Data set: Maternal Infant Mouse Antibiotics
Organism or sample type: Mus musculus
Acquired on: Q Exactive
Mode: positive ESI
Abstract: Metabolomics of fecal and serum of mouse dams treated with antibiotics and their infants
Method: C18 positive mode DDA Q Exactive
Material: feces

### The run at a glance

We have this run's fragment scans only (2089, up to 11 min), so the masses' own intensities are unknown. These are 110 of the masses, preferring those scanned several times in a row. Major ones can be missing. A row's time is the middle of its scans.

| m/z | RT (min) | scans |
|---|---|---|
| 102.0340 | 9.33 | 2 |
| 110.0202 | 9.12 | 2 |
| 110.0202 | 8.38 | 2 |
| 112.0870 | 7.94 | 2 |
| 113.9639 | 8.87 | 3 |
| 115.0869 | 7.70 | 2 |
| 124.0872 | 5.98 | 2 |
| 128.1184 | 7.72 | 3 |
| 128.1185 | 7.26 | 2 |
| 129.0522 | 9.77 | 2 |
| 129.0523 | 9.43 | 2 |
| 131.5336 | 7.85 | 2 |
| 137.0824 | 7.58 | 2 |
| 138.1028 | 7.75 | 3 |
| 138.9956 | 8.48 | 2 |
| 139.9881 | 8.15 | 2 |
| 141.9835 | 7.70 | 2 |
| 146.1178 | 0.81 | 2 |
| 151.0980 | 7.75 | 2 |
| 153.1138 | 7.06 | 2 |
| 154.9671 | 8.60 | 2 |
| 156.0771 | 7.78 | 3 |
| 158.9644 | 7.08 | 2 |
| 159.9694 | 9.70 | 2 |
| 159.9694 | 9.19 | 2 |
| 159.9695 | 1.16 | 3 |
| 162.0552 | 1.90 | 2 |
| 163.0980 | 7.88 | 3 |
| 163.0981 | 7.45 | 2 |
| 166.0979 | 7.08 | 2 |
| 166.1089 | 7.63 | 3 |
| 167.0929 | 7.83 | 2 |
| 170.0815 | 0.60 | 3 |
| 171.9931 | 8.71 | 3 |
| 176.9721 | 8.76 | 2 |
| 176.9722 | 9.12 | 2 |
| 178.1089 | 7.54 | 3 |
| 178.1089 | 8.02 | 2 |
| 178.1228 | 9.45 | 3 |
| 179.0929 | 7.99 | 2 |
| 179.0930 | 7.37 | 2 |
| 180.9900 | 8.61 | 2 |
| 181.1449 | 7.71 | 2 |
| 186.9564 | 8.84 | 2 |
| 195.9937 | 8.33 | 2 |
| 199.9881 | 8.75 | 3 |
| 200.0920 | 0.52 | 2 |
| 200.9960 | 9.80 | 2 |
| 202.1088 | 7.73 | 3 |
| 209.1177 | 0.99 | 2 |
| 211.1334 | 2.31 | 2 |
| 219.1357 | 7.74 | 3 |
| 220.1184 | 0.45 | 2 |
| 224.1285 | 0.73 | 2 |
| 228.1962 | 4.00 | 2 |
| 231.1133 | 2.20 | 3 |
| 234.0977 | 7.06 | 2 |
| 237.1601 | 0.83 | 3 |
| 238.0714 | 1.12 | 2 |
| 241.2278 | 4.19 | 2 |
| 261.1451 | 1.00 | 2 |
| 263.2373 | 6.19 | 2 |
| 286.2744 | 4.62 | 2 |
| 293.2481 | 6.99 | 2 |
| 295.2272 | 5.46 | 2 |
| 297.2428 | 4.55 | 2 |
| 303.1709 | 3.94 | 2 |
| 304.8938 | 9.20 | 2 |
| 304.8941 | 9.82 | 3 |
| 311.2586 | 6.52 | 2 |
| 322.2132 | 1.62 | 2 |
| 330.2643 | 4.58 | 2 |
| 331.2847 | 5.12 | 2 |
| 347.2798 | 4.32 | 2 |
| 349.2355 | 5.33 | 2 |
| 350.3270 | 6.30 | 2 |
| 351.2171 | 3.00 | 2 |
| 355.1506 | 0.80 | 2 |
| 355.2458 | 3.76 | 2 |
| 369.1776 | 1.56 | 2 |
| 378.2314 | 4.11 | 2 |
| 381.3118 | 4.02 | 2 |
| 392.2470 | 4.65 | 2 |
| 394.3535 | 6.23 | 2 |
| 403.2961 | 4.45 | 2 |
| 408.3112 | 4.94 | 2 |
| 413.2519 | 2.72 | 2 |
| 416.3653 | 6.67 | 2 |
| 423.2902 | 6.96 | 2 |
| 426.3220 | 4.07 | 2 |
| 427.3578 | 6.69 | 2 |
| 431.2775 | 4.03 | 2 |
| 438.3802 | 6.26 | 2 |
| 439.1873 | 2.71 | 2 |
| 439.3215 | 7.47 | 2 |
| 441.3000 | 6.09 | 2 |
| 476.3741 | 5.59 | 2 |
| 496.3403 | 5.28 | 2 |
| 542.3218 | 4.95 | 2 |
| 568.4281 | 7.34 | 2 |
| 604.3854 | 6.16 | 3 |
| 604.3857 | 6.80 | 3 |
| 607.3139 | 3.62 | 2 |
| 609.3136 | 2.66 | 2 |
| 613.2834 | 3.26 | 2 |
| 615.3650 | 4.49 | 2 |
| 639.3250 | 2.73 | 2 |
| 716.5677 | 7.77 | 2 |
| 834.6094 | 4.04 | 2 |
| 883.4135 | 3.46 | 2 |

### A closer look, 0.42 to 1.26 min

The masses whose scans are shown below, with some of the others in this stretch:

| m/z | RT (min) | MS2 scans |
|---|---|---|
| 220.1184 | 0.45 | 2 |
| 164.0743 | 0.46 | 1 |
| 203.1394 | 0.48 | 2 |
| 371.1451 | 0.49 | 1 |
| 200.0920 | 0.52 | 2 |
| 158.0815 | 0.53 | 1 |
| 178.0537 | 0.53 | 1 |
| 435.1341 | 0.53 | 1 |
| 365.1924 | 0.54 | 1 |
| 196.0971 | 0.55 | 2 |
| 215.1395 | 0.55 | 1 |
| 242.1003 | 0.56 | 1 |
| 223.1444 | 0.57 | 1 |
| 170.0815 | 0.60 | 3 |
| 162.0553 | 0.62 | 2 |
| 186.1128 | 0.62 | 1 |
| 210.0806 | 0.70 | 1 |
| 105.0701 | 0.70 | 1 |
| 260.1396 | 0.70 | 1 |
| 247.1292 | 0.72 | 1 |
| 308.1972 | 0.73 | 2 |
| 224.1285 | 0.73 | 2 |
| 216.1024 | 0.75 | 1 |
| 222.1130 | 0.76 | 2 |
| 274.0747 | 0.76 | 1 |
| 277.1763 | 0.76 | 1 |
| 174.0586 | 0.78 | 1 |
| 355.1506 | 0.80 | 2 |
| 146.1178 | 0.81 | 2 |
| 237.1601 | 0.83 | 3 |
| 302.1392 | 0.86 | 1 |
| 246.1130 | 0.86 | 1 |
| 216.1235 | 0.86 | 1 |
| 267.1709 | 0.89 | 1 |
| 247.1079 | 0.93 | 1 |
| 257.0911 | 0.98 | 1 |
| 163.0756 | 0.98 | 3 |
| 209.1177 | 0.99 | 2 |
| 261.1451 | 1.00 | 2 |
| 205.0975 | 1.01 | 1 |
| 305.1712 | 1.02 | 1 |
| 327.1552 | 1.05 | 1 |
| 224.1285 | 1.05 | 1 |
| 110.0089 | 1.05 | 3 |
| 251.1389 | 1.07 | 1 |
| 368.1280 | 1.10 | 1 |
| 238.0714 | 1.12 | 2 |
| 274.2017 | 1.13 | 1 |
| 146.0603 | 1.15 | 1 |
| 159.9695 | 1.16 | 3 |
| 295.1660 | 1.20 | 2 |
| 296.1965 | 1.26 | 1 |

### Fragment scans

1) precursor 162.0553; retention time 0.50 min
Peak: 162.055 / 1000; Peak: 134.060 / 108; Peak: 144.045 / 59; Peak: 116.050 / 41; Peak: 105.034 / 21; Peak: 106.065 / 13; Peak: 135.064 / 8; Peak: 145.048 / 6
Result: Composition C9H8NO2+; not identified further. Estimated probability 0.99.
Annotated peaks: m/z 105.034 C7H5O+ (loss of C2H3NO) | m/z 106.065 C7H8N+ (loss of C2O2) | m/z 116.050 C8H6N+ (loss of CH2O2) | m/z 134.060 C8H8NO+ (loss of CO) | m/z 144.045 C9H6NO+ (loss of H2O) | m/z 162.055 precursor

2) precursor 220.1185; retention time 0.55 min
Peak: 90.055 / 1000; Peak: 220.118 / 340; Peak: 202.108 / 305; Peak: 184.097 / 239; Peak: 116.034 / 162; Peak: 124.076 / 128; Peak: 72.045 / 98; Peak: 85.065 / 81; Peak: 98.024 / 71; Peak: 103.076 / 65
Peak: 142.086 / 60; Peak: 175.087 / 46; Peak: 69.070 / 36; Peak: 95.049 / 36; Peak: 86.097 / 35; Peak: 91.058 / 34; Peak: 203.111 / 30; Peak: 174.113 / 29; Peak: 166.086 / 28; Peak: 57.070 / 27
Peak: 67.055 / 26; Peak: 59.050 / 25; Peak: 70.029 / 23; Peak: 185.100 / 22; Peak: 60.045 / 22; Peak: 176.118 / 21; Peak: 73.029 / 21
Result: [M+H]+, C9H17NO5, CC(C)(CO)C(O)C(=O)NCCC(=O)O, pantothenic acid [level 2].
Annotated peaks: m/z 57.070 C4H9+ (loss of C5H9NO5) | m/z 59.050 C3H7O+ (loss of C6H11NO4) | m/z 67.055 C5H7+ (loss of C4H11NO5) | m/z 69.070 C5H9+ (loss of C4H9NO5) | m/z 70.029 C3H4NO+ (loss of C6H14O4) | m/z 72.045 C3H6NO+ (loss of C6H12O4) | m/z 73.029 C3H5O2+ (loss of C6H13NO3) | m/z 85.065 C5H9O+ (loss of C4H9NO4) | m/z 86.097 C5H12N+ (loss of C4H6O5) | m/z 90.055 C3H8NO2+ (loss of C6H10O3) | m/z 95.049 C6H7O+ | m/z 98.024 C4H4NO2+ | m/z 103.076 C5H11O2+ (*C(O)C(C)(C)CO) | m/z 116.034 C4H6NO3+ (*C(=O)NCCC(=O)O) | m/z 124.076 C7H10NO+ | m/z 142.086 C7H12NO2+ (loss of C2H6O3) | m/z 166.086 C9H12NO2+ (loss of 3 H2O) | m/z 174.113 C8H16NO3+ (loss of CH2O2) | m/z 184.097 C9H14NO3+ (loss of 2 H2O) | m/z 202.108 C9H16NO4+ (loss of H2O) | m/z 220.118 precursor

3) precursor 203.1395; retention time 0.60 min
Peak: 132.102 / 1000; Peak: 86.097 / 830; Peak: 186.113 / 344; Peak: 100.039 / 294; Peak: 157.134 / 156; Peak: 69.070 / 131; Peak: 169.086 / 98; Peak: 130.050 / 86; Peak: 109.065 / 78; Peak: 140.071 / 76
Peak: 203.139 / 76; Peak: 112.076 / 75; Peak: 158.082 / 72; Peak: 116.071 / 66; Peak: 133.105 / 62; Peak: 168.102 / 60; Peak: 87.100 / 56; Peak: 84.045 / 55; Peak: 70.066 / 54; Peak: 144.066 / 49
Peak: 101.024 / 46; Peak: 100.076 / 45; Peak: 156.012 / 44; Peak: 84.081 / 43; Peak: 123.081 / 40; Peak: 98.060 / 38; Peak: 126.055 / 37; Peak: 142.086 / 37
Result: Composition C9H19N2O3+; not identified further. Estimated probability 0.99.
Annotated peaks: m/z 69.070 C5H9+ (loss of C4H10N2O3) | m/z 70.066 C4H8N+ (loss of C5H11NO3) | m/z 84.045 C4H6NO+ (loss of C5H13NO2) | m/z 84.081 C5H10N+ (loss of C4H9NO3) | m/z 86.097 C5H12N+ (loss of C4H7NO3) | m/z 100.039 C4H6NO2+ (loss of C5H13NO) | m/z 100.076 C5H10NO+ (loss of C4H9NO2) | m/z 101.024 C4H5O3+ (loss of C5H14N2) | m/z 109.065 C7H9O+ | m/z 112.076 C6H10NO+ (loss of C3H9NO2) | m/z 116.071 C5H10NO2+ (loss of C4H9NO) | m/z 130.050 C5H8NO3+ (loss of C4H11N) | m/z 132.102 C6H14NO2+ (loss of C3H5NO) | m/z 140.071 C7H10NO2+ | m/z 144.066 C6H10NO3+ (loss of C3H9N) | m/z 157.134 C8H17N2O+ (loss of CH2O2) | m/z 158.082 C7H12NO3+ (loss of C2H7N) | m/z 168.102 C9H14NO2+ (loss of H2O + NH3) | m/z 186.113 C9H16NO3+ (loss of NH3) | m/z 203.139 precursor

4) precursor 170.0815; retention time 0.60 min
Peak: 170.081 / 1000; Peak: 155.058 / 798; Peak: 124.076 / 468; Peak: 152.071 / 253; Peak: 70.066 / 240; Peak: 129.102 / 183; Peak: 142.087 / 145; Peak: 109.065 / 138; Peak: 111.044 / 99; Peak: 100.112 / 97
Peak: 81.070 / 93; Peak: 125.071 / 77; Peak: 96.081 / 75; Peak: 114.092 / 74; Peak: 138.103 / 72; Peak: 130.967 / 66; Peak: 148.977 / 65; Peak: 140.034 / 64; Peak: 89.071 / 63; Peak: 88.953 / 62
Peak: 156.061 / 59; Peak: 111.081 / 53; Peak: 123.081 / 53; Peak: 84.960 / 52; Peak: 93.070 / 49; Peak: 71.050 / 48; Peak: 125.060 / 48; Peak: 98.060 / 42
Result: Composition C8H12NO3+; not identified further. Estimated probability 0.99.
Annotated peaks: m/z 70.066 C4H8N+ (loss of C4H4O3) | m/z 71.050 C4H7O+ (loss of C4H5NO2) | m/z 81.070 C6H9+ (loss of C2H3NO3) | m/z 93.070 C7H9+ (loss of CH3NO3) | m/z 96.081 C6H10N+ (loss of C2H2O3) | m/z 98.060 C5H8NO+ (loss of C3H4O2) | m/z 109.065 C7H9O+ (loss of CH3NO2) | m/z 111.044 C6H7O2+ (loss of C2H5NO) | m/z 111.081 C7H11O+ (loss of CHNO2) | m/z 114.092 C6H12NO+ (loss of C2O2) | m/z 124.076 C7H10NO+ (loss of CH2O2) | m/z 125.060 C7H9O2+ (loss of CH3NO) | m/z 140.034 C6H6NO3+ (loss of C2H6) | m/z 142.087 C7H12NO2+ (loss of CO) | m/z 152.071 C8H10NO2+ (loss of H2O) | m/z 155.058 C7H9NO3+• | m/z 170.081 precursor

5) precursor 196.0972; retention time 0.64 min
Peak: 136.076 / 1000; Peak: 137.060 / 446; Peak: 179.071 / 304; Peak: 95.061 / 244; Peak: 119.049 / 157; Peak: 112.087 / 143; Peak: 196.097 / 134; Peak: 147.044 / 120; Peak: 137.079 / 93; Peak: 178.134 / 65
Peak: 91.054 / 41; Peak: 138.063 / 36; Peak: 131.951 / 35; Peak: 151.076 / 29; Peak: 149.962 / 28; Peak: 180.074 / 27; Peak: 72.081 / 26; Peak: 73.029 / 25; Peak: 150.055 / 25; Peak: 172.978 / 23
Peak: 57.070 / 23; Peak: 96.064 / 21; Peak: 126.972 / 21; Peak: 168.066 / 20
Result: Level 3: C10H13NO3 | [M+H]+ | Tyrosine methyl ester or isomer | COC(=O)C(N)Cc1ccc(O)cc1. Belongs to Organic acids and derivatives / Carboxylic acids and derivatives.
Annotated peaks: m/z 91.054 C7H7+ (loss of C3H7NO3) | m/z 119.049 C8H7O+ (loss of C2H7NO2) | m/z 136.076 C8H10NO+ (loss of C2H4O2) | m/z 137.060 C8H9O2+ (loss of C2H5NO) | m/z 147.044 C9H7O2+ | m/z 151.076 C9H11O2+ (loss of CH3NO) | m/z 179.071 C10H11O3+ (loss of NH3) | m/z 196.097 precursor

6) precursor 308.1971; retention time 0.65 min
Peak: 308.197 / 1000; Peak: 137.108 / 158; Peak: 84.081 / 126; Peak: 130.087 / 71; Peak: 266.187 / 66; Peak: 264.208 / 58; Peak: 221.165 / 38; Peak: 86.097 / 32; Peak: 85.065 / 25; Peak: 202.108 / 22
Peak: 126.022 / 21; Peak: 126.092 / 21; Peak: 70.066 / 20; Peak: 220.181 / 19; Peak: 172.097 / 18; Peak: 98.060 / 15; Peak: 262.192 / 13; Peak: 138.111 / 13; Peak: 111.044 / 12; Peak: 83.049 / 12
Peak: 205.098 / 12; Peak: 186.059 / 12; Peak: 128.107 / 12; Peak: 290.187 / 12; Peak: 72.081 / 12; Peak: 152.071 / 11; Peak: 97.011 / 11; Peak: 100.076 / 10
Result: Composition C16H26N3O3+; not identified further. Estimated probability 0.93. Likely class: Carboxylic acids and derivatives.
Annotated peaks: m/z 70.066 C4H8N+ | m/z 72.081 C4H10N+ | m/z 83.049 C5H7O+ | m/z 84.081 C5H10N+ | m/z 85.065 C5H9O+ | m/z 86.097 C5H12N+ | m/z 98.060 C5H8NO+ | m/z 100.076 C5H10NO+ | m/z 111.044 C6H7O2+ (loss of C10H19N3O) | m/z 126.092 C7H12NO+ (loss of C9H14N2O2) | m/z 128.107 C7H14NO+ (loss of C9H12N2O2) | m/z 130.087 C6H12NO2+ (loss of C10H14N2O) | m/z 137.108 C8H13N2+ (loss of C8H13NO3) | m/z 152.071 C8H10NO2+ (loss of C8H16N2O) | m/z 172.097 C8H14NO3+ (loss of C8H12N2) | m/z 205.098 C11H13N2O2+ (loss of C5H13NO) | m/z 220.181 C13H22N3+ (loss of C3H4O3) | m/z 221.165 C13H21N2O+ (loss of C3H5NO2) | m/z 262.192 C15H24N3O+ (loss of CH2O2) | m/z 264.208 C15H26N3O+ (loss of CO2) | m/z 266.187 C14H24N3O2+ (loss of C2H2O) | m/z 290.187 C16H24N3O2+ (loss of H2O) | m/z 308.197 precursor

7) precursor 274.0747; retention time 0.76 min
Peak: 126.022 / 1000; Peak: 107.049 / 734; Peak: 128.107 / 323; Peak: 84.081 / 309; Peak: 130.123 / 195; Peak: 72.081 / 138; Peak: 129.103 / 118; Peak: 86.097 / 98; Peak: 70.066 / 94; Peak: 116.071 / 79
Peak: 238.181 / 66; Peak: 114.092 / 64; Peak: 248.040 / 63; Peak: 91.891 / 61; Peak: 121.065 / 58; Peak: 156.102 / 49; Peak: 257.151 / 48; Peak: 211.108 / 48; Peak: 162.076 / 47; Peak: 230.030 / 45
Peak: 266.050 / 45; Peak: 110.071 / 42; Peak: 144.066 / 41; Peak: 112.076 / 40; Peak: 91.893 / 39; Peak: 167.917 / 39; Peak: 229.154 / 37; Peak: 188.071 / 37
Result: C11H16NO5S+; most likely C11H15NO5S as [M+H]+. No structure assigned. Estimated probability 0.95. Likely class: Phenols.
Ranked candidates for C11H15NO5S [M+H]+: 2-[3-(4-hydroxyphenyl)propanoylamino]ethanesulfonic acid, O=C(CCc1ccc(O)cc1)NCCS(=O)(=O)O (in silico), p=0.22 | not listed, p=0.78
Annotated peaks: m/z 70.066 C4H8N+ | m/z 72.081 C4H10N+ | m/z 84.081 C5H10N+ (loss of C6H6O5S) | m/z 86.097 C5H12N+ (loss of C6H4O5S) | m/z 107.049 C7H7O+ (loss of C4H9NO4S) | m/z 114.092 C6H12NO+ (loss of C5H4O4S) | m/z 116.071 C5H10NO2+ (loss of C6H6O3S) | m/z 121.065 C8H9O+ (loss of C3H7NO4S) | m/z 126.022 C2H8NO3S+ (loss of C9H8O2) | m/z 128.107 C7H14NO+ (loss of C4H2O4S) | m/z 144.066 C6H10NO3+ (loss of C5H6O2S) | m/z 156.102 C8H14NO2+ (loss of C3H2O3S) | m/z 162.076 C6H12NO4+ (loss of C5H4OS)

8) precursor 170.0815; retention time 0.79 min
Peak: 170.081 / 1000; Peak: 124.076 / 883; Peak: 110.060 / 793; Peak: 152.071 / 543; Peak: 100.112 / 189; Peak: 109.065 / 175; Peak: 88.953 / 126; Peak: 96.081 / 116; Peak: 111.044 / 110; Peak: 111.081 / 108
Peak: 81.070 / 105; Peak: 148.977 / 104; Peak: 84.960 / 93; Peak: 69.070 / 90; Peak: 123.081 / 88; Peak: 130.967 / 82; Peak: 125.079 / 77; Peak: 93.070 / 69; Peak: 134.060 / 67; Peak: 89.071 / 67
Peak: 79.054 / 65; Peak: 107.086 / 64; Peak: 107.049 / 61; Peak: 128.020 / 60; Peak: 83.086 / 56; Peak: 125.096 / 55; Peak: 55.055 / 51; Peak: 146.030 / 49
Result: C8H12NO3+; most likely C8H11NO3 as [M+H]+. No structure assigned. Estimated probability 0.82.
Annotated peaks: m/z 55.055 C4H7+ (loss of C4H5NO3) | m/z 69.070 C5H9+ (loss of C3H3NO3) | m/z 79.054 C6H7+ (loss of C2H5NO3) | m/z 81.070 C6H9+ (loss of C2H3NO3) | m/z 83.086 C6H11+ (loss of C2HNO3) | m/z 93.070 C7H9+ (loss of CH3NO3) | m/z 96.081 C6H10N+ (loss of C2H2O3) | m/z 107.049 C7H7O+ (loss of CH5NO2) | m/z 109.065 C7H9O+ (loss of CH3NO2) | m/z 110.060 C6H8NO+ (loss of C2H4O2) | m/z 111.044 C6H7O2+ (loss of C2H5NO) | m/z 111.081 C7H11O+ (loss of CHNO2) | m/z 124.076 C7H10NO+ (loss of CH2O2) | m/z 134.060 C8H8NO+ (loss of 2 H2O) | m/z 152.071 C8H10NO2+ (loss of H2O) | m/z 170.081 precursor

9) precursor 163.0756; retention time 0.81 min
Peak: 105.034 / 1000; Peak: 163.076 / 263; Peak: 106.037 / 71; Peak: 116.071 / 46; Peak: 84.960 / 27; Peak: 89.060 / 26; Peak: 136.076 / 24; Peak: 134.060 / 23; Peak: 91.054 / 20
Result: Composition C10H11O2+; not identified further. Possibly formed in the source. Estimated probability 1.00.
Annotated peaks: m/z 105.034 C7H5O+ (loss of C3H6O) | m/z 163.076 precursor

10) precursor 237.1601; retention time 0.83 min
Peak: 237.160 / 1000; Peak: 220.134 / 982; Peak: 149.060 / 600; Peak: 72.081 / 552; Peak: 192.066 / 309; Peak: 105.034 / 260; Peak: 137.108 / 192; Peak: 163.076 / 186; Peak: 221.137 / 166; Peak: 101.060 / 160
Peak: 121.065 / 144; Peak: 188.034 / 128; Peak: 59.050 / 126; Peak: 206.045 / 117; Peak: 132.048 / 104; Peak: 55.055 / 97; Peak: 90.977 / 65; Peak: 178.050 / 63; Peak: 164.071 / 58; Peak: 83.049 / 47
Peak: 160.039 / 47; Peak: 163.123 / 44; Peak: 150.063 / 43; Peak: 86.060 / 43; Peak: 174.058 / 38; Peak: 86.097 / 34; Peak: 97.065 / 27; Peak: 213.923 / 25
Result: C13H21N2O2+; most likely C13H20N2O2 as [M+H]+. No structure assigned. Estimated probability 0.91.
Ranked candidates for C13H20N2O2 [M+H]+: N-(4-aminobutyl)-3-(4-hydroxyphenyl)propanimidic acid, NCCCCNC(=O)CCc1ccc(O)cc1, p=0.25 | NCCCCNC(=O)CCc1cccc(O)c1 (in silico), p=0.10 | N-(4-aminobutyl)-3-(2-hydroxyphenyl)propanamide, NCCCCNC(=O)CCc1ccccc1O, p=0.08 | not listed, p=0.57
Annotated peaks: m/z 55.055 C4H7+ (loss of C9H14N2O2) | m/z 59.050 C3H7O+ (loss of C10H14N2O) | m/z 72.081 C4H10N+ (loss of C9H11NO2) | m/z 83.049 C5H7O+ (loss of C8H14N2O) | m/z 86.060 C4H8NO+ (loss of C9H13NO) | m/z 101.060 C5H9O2+ (loss of C8H12N2) | m/z 105.034 C7H5O+ (loss of C6H16N2O) | m/z 121.065 C8H9O+ (loss of C5H12N2O) | m/z 137.108 C8H13N2+ (loss of C5H8O2) | m/z 149.060 C9H9O2+ (loss of C4H12N2) | m/z 163.076 C10H11O2+ (loss of C3H10N2) | m/z 163.123 C10H15N2+ (loss of C3H6O2) | m/z 164.071 C9H10NO2+ (loss of C4H11N) | m/z 220.134 C13H18NO2+ (loss of NH3) | m/z 237.160 precursor

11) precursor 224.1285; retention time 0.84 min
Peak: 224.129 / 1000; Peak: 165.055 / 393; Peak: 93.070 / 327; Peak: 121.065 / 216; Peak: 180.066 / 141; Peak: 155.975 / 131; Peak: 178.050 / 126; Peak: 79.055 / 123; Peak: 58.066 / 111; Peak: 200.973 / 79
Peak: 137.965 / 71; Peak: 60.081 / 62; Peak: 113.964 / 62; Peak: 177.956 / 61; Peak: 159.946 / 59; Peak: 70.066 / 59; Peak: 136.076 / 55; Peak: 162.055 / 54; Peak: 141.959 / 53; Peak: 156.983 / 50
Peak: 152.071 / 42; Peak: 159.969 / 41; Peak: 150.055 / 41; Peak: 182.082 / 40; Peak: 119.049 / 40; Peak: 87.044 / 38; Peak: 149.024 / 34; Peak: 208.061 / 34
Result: Composition C12H18NO3+; not identified further. Estimated probability 1.00.
Annotated peaks: m/z 58.066 C3H8N+ (loss of C9H10O3) | m/z 60.081 C3H10N+ (loss of C9H8O3) | m/z 70.066 C4H8N+ (loss of C8H10O3) | m/z 79.055 C6H7+ (loss of C6H11NO3) | m/z 87.044 C4H7O2+ (loss of C8H11NO) | m/z 93.070 C7H9+ (loss of C5H9NO3) | m/z 119.049 C8H7O+ (loss of C4H11NO2) | m/z 121.065 C8H9O+ (loss of C4H9NO2) | m/z 136.076 C8H10NO+ (loss of C4H8O2) | m/z 150.055 C8H8NO2+ (loss of C4H10O) | m/z 152.071 C8H10NO2+ (loss of C4H8O) | m/z 162.055 C9H8NO2+ | m/z 165.055 C9H9O3+ (loss of C3H9N) | m/z 180.066 C9H10NO3+ (loss of C3H8) | m/z 182.082 C9H12NO3+ (loss of C3H6) | m/z 224.129 precursor

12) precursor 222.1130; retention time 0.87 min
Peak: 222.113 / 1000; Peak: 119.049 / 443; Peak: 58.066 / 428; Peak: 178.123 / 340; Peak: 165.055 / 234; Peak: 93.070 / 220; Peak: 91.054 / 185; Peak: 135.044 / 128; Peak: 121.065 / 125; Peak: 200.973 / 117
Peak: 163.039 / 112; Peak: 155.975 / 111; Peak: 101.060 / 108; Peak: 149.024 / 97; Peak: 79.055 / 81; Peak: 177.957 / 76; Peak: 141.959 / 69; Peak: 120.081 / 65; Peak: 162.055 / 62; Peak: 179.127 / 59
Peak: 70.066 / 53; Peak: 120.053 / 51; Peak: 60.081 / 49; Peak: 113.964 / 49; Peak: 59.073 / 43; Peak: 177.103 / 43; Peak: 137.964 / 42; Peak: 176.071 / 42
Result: Composition C12H16NO3+; not identified further. Estimated probability 1.00.
Annotated peaks: m/z 58.066 C3H8N+ (loss of C9H8O3) | m/z 60.081 C3H10N+ (loss of C9H6O3) | m/z 70.066 C4H8N+ (loss of C8H8O3) | m/z 79.055 C6H7+ (loss of C6H9NO3) | m/z 91.054 C7H7+ (loss of C5H9NO3) | m/z 93.070 C7H9+ (loss of C5H7NO3) | m/z 101.060 C5H9O2+ (loss of C7H7NO) | m/z 119.049 C8H7O+ (loss of C4H9NO2) | m/z 120.081 C8H10N+ (loss of C4H6O3) | m/z 121.065 C8H9O+ (loss of C4H7NO2) | m/z 135.044 C8H7O2+ (loss of C4H9NO) | m/z 149.024 C8H5O3+ (loss of C4H11N) | m/z 162.055 C9H8NO2+ (loss of C3H8O) | m/z 163.039 C9H7O3+ (loss of C3H9N) | m/z 165.055 C9H9O3+ (loss of C3H7N) | m/z 176.071 C10H10NO2+ (loss of C2H6O) | m/z 178.123 C11H16NO+ (loss of CO2) | m/z 222.113 precursor

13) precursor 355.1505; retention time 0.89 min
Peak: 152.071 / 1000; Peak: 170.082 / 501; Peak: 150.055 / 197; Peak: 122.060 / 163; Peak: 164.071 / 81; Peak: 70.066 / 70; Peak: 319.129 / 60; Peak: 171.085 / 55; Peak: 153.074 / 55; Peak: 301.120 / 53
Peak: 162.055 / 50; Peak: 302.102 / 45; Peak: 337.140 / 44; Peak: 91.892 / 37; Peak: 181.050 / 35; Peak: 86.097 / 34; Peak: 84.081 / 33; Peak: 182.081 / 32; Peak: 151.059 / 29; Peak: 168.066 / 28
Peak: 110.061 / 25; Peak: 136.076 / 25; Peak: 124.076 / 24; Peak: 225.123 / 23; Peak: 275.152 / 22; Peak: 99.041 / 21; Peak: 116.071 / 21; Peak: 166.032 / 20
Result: C16H23N2O7+; most likely C16H22N2O7 as [M+H]+. No structure assigned. Estimated probability 0.80.
Annotated peaks: m/z 70.066 C4H8N+ | m/z 122.060 C7H8NO+ | m/z 150.055 C8H8NO2+ | m/z 152.071 C8H10NO2+ | m/z 162.055 C9H8NO2+ (loss of C7H15NO5) | m/z 164.071 C9H10NO2+ (loss of C7H13NO5) | m/z 170.082 C8H12NO3+ (loss of C8H11NO4) | m/z 301.120 C16H17N2O4+ (loss of 3 H2O) | m/z 302.102 C16H16NO5+ (loss of 2 H2O + NH3) | m/z 319.129 C16H19N2O5+ (loss of 2 H2O) | m/z 337.140 C16H21N2O6+ (loss of H2O)

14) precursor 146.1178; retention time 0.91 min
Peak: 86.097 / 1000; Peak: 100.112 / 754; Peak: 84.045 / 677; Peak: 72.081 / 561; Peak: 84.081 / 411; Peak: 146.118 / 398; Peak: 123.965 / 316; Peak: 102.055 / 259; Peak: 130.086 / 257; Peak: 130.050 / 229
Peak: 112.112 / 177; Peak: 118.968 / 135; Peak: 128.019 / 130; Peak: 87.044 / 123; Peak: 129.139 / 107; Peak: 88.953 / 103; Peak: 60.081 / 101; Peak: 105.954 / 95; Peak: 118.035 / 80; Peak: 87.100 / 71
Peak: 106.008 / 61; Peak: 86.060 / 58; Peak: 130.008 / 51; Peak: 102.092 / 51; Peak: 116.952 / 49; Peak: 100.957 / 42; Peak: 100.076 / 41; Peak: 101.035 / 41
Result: Composition C7H16NO2+; not identified further. Estimated probability 1.00. Likely class: Carboxylic acids and derivatives.
Annotated peaks: m/z 60.081 C3H10N+ (loss of C4H6O2) | m/z 72.081 C4H10N+ (loss of C3H6O2) | m/z 84.045 C4H6NO+ | m/z 84.081 C5H10N+ (loss of C2H6O2) | m/z 86.060 C4H8NO+ (loss of C3H8O) | m/z 86.097 C5H12N+ (loss of C2H4O2) | m/z 87.044 C4H7O2+ (loss of C3H9N) | m/z 100.076 C5H10NO+ (loss of C2H6O) | m/z 100.112 C6H14N+ (loss of CH2O2) | m/z 102.055 C4H8NO2+ (loss of C3H8) | m/z 102.092 C5H12NO+ (loss of C2H4O) | m/z 130.086 C6H12NO2+ (loss of CH4) | m/z 146.118 precursor

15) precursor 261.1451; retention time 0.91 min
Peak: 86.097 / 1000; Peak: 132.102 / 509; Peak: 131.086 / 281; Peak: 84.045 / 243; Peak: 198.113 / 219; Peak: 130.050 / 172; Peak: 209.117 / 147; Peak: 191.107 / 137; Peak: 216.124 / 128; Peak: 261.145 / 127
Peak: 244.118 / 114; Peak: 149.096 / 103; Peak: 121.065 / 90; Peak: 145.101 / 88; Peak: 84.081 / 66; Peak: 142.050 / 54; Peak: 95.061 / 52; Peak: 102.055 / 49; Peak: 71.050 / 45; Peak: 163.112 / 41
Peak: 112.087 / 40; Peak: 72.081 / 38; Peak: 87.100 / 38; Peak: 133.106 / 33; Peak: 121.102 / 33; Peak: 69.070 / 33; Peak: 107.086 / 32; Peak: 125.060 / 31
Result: [M+H]+ of C11H20N2O5. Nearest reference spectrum gamma-Glutamylleucine, CC(C)CC(NC(=O)CCC(N)C(=O)O)C(=O)O; the fit is partial, so an isomer is as likely. Compound class: Organic acids and derivatives > Carboxylic acids and derivatives.
Annotated peaks: m/z 84.045 C4H6NO+ (loss of C7H15NO4) | m/z 86.097 C5H12N+ (loss of C6H9NO5) | m/z 102.055 C4H8NO2+ (loss of C7H13NO3) | m/z 130.050 C5H8NO3+ (loss of C6H13NO2) | m/z 132.102 C6H14NO2+ (loss of C5H7NO3) | m/z 142.050 C6H8NO3+ (loss of C5H13NO2) | m/z 198.113 C10H16NO3+ (loss of CH5NO2) | m/z 244.118 C11H18NO5+ (loss of NH3) | m/z 261.145 precursor

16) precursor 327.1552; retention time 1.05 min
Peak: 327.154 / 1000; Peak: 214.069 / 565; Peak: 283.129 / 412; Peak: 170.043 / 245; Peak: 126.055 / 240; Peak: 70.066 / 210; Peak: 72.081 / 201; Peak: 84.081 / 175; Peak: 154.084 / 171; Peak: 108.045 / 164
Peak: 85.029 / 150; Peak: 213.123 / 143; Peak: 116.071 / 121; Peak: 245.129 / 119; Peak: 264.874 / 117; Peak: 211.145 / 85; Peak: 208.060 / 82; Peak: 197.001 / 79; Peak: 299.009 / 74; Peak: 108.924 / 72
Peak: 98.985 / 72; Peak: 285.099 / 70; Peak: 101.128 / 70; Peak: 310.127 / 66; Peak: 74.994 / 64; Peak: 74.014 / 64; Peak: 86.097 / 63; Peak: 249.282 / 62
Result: By mass alone: 126.055 C6H8NO2+, 116.071 C5H10NO2+, 108.045 C6H6NO+, 86.097 C5H12N+, 85.029 C4H5O2+, 84.081 C5H10N+, 72.081 C4H10N+, 70.066 C4H8N+. Commonly read as 84.081 (lysine or pipecolate immonium), 70.066 (proline immonium), though other structures fit.

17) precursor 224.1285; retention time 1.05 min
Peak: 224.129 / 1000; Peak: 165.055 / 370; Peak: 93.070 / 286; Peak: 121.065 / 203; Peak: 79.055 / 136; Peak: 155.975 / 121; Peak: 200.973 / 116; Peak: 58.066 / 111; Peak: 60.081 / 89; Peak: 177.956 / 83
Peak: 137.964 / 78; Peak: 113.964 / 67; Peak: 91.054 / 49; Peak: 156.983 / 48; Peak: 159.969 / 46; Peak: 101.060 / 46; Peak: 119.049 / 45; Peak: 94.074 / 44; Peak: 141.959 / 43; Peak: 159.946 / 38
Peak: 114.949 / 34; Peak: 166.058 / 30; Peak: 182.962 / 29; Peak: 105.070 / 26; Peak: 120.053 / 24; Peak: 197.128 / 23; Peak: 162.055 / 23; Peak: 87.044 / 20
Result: Composition C12H18NO3+; not identified further. Estimated probability 1.00.
Annotated peaks: m/z 58.066 C3H8N+ (loss of C9H10O3) | m/z 60.081 C3H10N+ (loss of C9H8O3) | m/z 79.055 C6H7+ (loss of C6H11NO3) | m/z 87.044 C4H7O2+ (loss of C8H11NO) | m/z 91.054 C7H7+ (loss of C5H11NO3) | m/z 93.070 C7H9+ (loss of C5H9NO3) | m/z 101.060 C5H9O2+ (loss of C7H9NO) | m/z 105.070 C8H9+ (loss of C4H9NO3) | m/z 119.049 C8H7O+ (loss of C4H11NO2) | m/z 121.065 C8H9O+ (loss of C4H9NO2) | m/z 162.055 C9H8NO2+ | m/z 165.055 C9H9O3+ (loss of C3H9N) | m/z 224.129 precursor

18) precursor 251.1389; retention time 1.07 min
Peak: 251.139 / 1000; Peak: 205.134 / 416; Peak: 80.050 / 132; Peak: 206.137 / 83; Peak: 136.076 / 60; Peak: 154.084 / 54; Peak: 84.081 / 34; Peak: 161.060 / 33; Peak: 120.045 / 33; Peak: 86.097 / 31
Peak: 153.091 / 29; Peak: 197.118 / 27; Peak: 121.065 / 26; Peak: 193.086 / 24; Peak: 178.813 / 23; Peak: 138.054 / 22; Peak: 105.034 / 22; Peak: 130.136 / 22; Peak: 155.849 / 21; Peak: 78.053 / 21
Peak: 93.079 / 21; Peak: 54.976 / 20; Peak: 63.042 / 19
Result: Tentative composition C13H19N2O3+. This scan alone may not settle the call. Estimated probability 0.81.
Annotated peaks: m/z 80.050 C5H6N+ (loss of C8H13NO3) | m/z 84.081 C5H10N+ (loss of C8H9NO3) | m/z 86.097 C5H12N+ (loss of C8H7NO3) | m/z 105.034 C7H5O+ (loss of C6H14N2O2) | m/z 120.045 C7H6NO+ (loss of C6H13NO2) | m/z 121.065 C8H9O+ (loss of C5H10N2O2) | m/z 136.076 C8H10NO+ (loss of C5H9NO2) | m/z 138.054 C7H8NO2+ (loss of C6H11NO) | m/z 153.091 C9H13O2+ (loss of C4H6N2O) | m/z 161.060 C10H9O2+ (loss of C3H10N2O) | m/z 193.086 C11H13O3+ (loss of C2H6N2) | m/z 197.118 C11H17O3+ (loss of C2H2N2) | m/z 205.134 C12H17N2O+ (loss of CH2O2) | m/z 251.139 precursor

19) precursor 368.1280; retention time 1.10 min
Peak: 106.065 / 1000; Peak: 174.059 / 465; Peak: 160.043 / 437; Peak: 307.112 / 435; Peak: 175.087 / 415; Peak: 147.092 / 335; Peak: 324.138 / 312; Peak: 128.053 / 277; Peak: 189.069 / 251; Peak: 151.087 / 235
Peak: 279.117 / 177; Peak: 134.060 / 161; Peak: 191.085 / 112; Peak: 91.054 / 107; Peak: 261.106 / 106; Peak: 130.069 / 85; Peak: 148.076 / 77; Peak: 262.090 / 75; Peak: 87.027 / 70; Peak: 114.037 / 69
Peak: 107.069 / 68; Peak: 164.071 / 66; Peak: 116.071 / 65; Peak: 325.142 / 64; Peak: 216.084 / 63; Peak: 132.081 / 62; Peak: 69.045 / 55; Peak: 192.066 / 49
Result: [M+H]+ of C16H21N3O5S; a weak lead is CC1(C)SC(C(NC(=O)C(N)c2ccccc2)C(=O)O)NC1C(=O)O or something close to it. Estimated probability 0.60.
Annotated peaks: m/z 69.045 C3H5N2+ | m/z 87.027 C4H7S+ | m/z 91.054 C7H7+ | m/z 106.065 C7H8N+ | m/z 114.037 C5H8NS+ | m/z 116.071 C5H10NO2+ | m/z 128.053 C6H10NS+ | m/z 130.069 C6H12NS+ | m/z 132.081 C9H10N+ | m/z 134.060 C8H8NO+ | m/z 147.092 C9H11N2+ | m/z 148.076 C9H10NO+ | m/z 151.087 C8H11N2O+ | m/z 160.043 C6H10NO2S+ | m/z 164.071 C9H10NO2+ | m/z 174.059 C7H12NO2S+ (loss of C9H10N2O3) | m/z 175.087 C10H11N2O+ (loss of C6H11NO4S) | m/z 192.066 C10H10NO3+ (loss of C6H12N2O2S) | m/z 216.084 C13H14NS+ (loss of C3H8N2O5) | m/z 261.106 C14H17N2OS+ (loss of C2H5NO4) | m/z 262.090 C14H16NO2S+ (loss of C2H6N2O3) | m/z 279.117 C14H19N2O2S+ (loss of C2H3NO3) | m/z 307.112 C15H19N2O3S+ (loss of CH3NO2) | m/z 324.138 C15H22N3O3S+ (loss of CO2)

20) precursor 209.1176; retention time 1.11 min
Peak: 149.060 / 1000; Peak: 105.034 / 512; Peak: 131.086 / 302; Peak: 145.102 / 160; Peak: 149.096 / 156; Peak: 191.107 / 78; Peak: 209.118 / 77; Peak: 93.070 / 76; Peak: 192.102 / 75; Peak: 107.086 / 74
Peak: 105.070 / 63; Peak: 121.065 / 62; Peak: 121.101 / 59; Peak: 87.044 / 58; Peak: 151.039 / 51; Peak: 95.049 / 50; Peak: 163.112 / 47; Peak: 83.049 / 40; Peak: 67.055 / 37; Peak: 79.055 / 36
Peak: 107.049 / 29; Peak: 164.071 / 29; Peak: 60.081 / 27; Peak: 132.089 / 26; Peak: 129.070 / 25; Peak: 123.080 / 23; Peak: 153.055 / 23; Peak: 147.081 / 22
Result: Composition C12H17O3+; not identified further. Estimated probability 0.99.
Annotated peaks: m/z 83.049 C5H7O+ (loss of C7H10O2) | m/z 87.044 C4H7O2+ (loss of C8H10O) | m/z 93.070 C7H9+ (loss of C5H8O3) | m/z 95.049 C6H7O+ (loss of C6H10O2) | m/z 105.034 C7H5O+ (loss of C5H12O2) | m/z 105.070 C8H9+ (loss of C4H8O3) | m/z 107.086 C8H11+ (loss of C4H6O3) | m/z 121.065 C8H9O+ (loss of C4H8O2) | m/z 131.086 C10H11+ (loss of C2H6O3) | m/z 145.102 C11H13+ (loss of CH2O2 + H2O) | m/z 149.060 C9H9O2+ (loss of C3H8O) | m/z 149.096 C10H13O+ (loss of C2H4O2) | m/z 151.039 C8H7O3+ (loss of C4H10) | m/z 163.112 C11H15O+ (loss of CH2O2) | m/z 191.107 C12H15O2+ (loss of H2O) | m/z 209.118 precursor

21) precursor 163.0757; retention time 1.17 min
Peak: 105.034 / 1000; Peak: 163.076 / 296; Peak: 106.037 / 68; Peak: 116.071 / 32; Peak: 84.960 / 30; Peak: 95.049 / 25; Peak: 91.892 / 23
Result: Composition C10H11O2+; not identified further. Estimated probability 1.00.
Ranked candidates for C10H10O2 [M+H]+: Benzoylacetone, CC(=O)CC(=O)c1ccccc1, p=0.30 | Allyl benzoate, C=CCOC(=O)c1ccccc1, p=0.10 | not listed, p=0.60
Annotated peaks: m/z 105.034 C7H5O+ (loss of C3H6O) | m/z 163.076 precursor

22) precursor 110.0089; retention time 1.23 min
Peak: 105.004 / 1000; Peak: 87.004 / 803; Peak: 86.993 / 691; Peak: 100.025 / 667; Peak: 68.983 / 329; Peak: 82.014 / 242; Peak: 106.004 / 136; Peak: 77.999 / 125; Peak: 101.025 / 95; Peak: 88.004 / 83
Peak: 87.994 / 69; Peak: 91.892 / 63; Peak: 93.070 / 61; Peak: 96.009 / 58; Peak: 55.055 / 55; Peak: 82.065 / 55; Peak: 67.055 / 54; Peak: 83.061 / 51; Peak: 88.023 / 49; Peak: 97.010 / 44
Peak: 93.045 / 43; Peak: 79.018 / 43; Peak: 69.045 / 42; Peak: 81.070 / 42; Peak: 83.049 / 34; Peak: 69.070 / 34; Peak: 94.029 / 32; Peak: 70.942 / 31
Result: Likely magnesium adduct ion: MgC3H4NO2+. Estimated probability 0.96.

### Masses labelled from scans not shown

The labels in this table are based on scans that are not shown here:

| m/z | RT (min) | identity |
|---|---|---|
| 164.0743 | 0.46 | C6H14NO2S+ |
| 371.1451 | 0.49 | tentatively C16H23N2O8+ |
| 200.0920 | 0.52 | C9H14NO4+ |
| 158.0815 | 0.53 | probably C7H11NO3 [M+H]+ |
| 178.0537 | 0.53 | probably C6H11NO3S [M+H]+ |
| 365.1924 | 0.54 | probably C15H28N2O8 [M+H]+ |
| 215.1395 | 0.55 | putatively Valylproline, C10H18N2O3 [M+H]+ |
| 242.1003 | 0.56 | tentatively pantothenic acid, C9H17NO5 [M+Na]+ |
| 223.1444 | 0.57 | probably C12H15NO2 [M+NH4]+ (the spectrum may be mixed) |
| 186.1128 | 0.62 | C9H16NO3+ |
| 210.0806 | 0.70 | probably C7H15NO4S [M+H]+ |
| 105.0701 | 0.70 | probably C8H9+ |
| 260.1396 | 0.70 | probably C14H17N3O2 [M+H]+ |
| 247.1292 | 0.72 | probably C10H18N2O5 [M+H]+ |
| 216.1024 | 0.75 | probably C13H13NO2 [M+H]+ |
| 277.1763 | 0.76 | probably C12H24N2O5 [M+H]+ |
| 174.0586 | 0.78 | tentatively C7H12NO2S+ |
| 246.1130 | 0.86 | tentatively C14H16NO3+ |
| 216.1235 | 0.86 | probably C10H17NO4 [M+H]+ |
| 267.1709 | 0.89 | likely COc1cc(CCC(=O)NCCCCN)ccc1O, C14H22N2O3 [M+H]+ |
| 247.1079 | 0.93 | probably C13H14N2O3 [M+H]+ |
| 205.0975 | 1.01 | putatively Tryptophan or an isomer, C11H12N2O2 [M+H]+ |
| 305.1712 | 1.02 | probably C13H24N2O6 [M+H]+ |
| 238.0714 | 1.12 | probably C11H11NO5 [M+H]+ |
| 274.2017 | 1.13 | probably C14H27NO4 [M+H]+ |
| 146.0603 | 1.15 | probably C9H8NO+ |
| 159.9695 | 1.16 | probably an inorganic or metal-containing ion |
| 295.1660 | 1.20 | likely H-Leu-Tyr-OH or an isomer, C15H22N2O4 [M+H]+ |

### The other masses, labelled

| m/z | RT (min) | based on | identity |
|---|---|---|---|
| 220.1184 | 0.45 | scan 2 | putatively pantothenic acid, C9H17NO5 [M+H]+ |
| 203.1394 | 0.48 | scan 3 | C9H19N2O3+ |
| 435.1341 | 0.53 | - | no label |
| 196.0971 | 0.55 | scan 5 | tentatively Tyrosine methyl ester or an isomer, C10H13NO3 [M+H]+ |
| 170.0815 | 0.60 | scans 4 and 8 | probably C8H11NO3 [M+H]+ |
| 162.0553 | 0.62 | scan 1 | C9H8NO2+ |
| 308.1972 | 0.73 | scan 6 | C16H26N3O3+ |
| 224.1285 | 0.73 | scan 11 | C12H18NO3+ |
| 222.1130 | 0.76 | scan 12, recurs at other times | C12H16NO3+ (perhaps background, or a peak's tail) |
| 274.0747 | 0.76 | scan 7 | probably C11H15NO5S [M+H]+ |
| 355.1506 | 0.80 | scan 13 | probably C16H22N2O7 [M+H]+ |
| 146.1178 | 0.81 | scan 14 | C7H16NO2+ |
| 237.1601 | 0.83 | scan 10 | probably C13H20N2O2 [M+H]+ |
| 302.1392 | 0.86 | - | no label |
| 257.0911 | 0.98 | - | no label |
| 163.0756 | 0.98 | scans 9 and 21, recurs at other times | C10H11O2+ (perhaps background, or a peak's tail) |
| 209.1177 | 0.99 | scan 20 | C12H17O3+ |
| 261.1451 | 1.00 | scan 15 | tentatively gamma-Glutamylleucine or an isomer, C11H20N2O5 [M+H]+ |
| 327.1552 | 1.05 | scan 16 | no label |
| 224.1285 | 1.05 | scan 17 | C12H18NO3+ |
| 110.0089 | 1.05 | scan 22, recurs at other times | probably a magnesium adduct ion (perhaps background, or a peak's tail) |
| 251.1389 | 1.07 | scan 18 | tentatively C13H19N2O3+ |
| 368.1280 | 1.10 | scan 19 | tentatively CC1(C)SC(C(NC(=O)C(N)c2ccccc2)C(=O)O)NC1C(=O)O or an isomer, C16H21N3O5S [M+H]+ |
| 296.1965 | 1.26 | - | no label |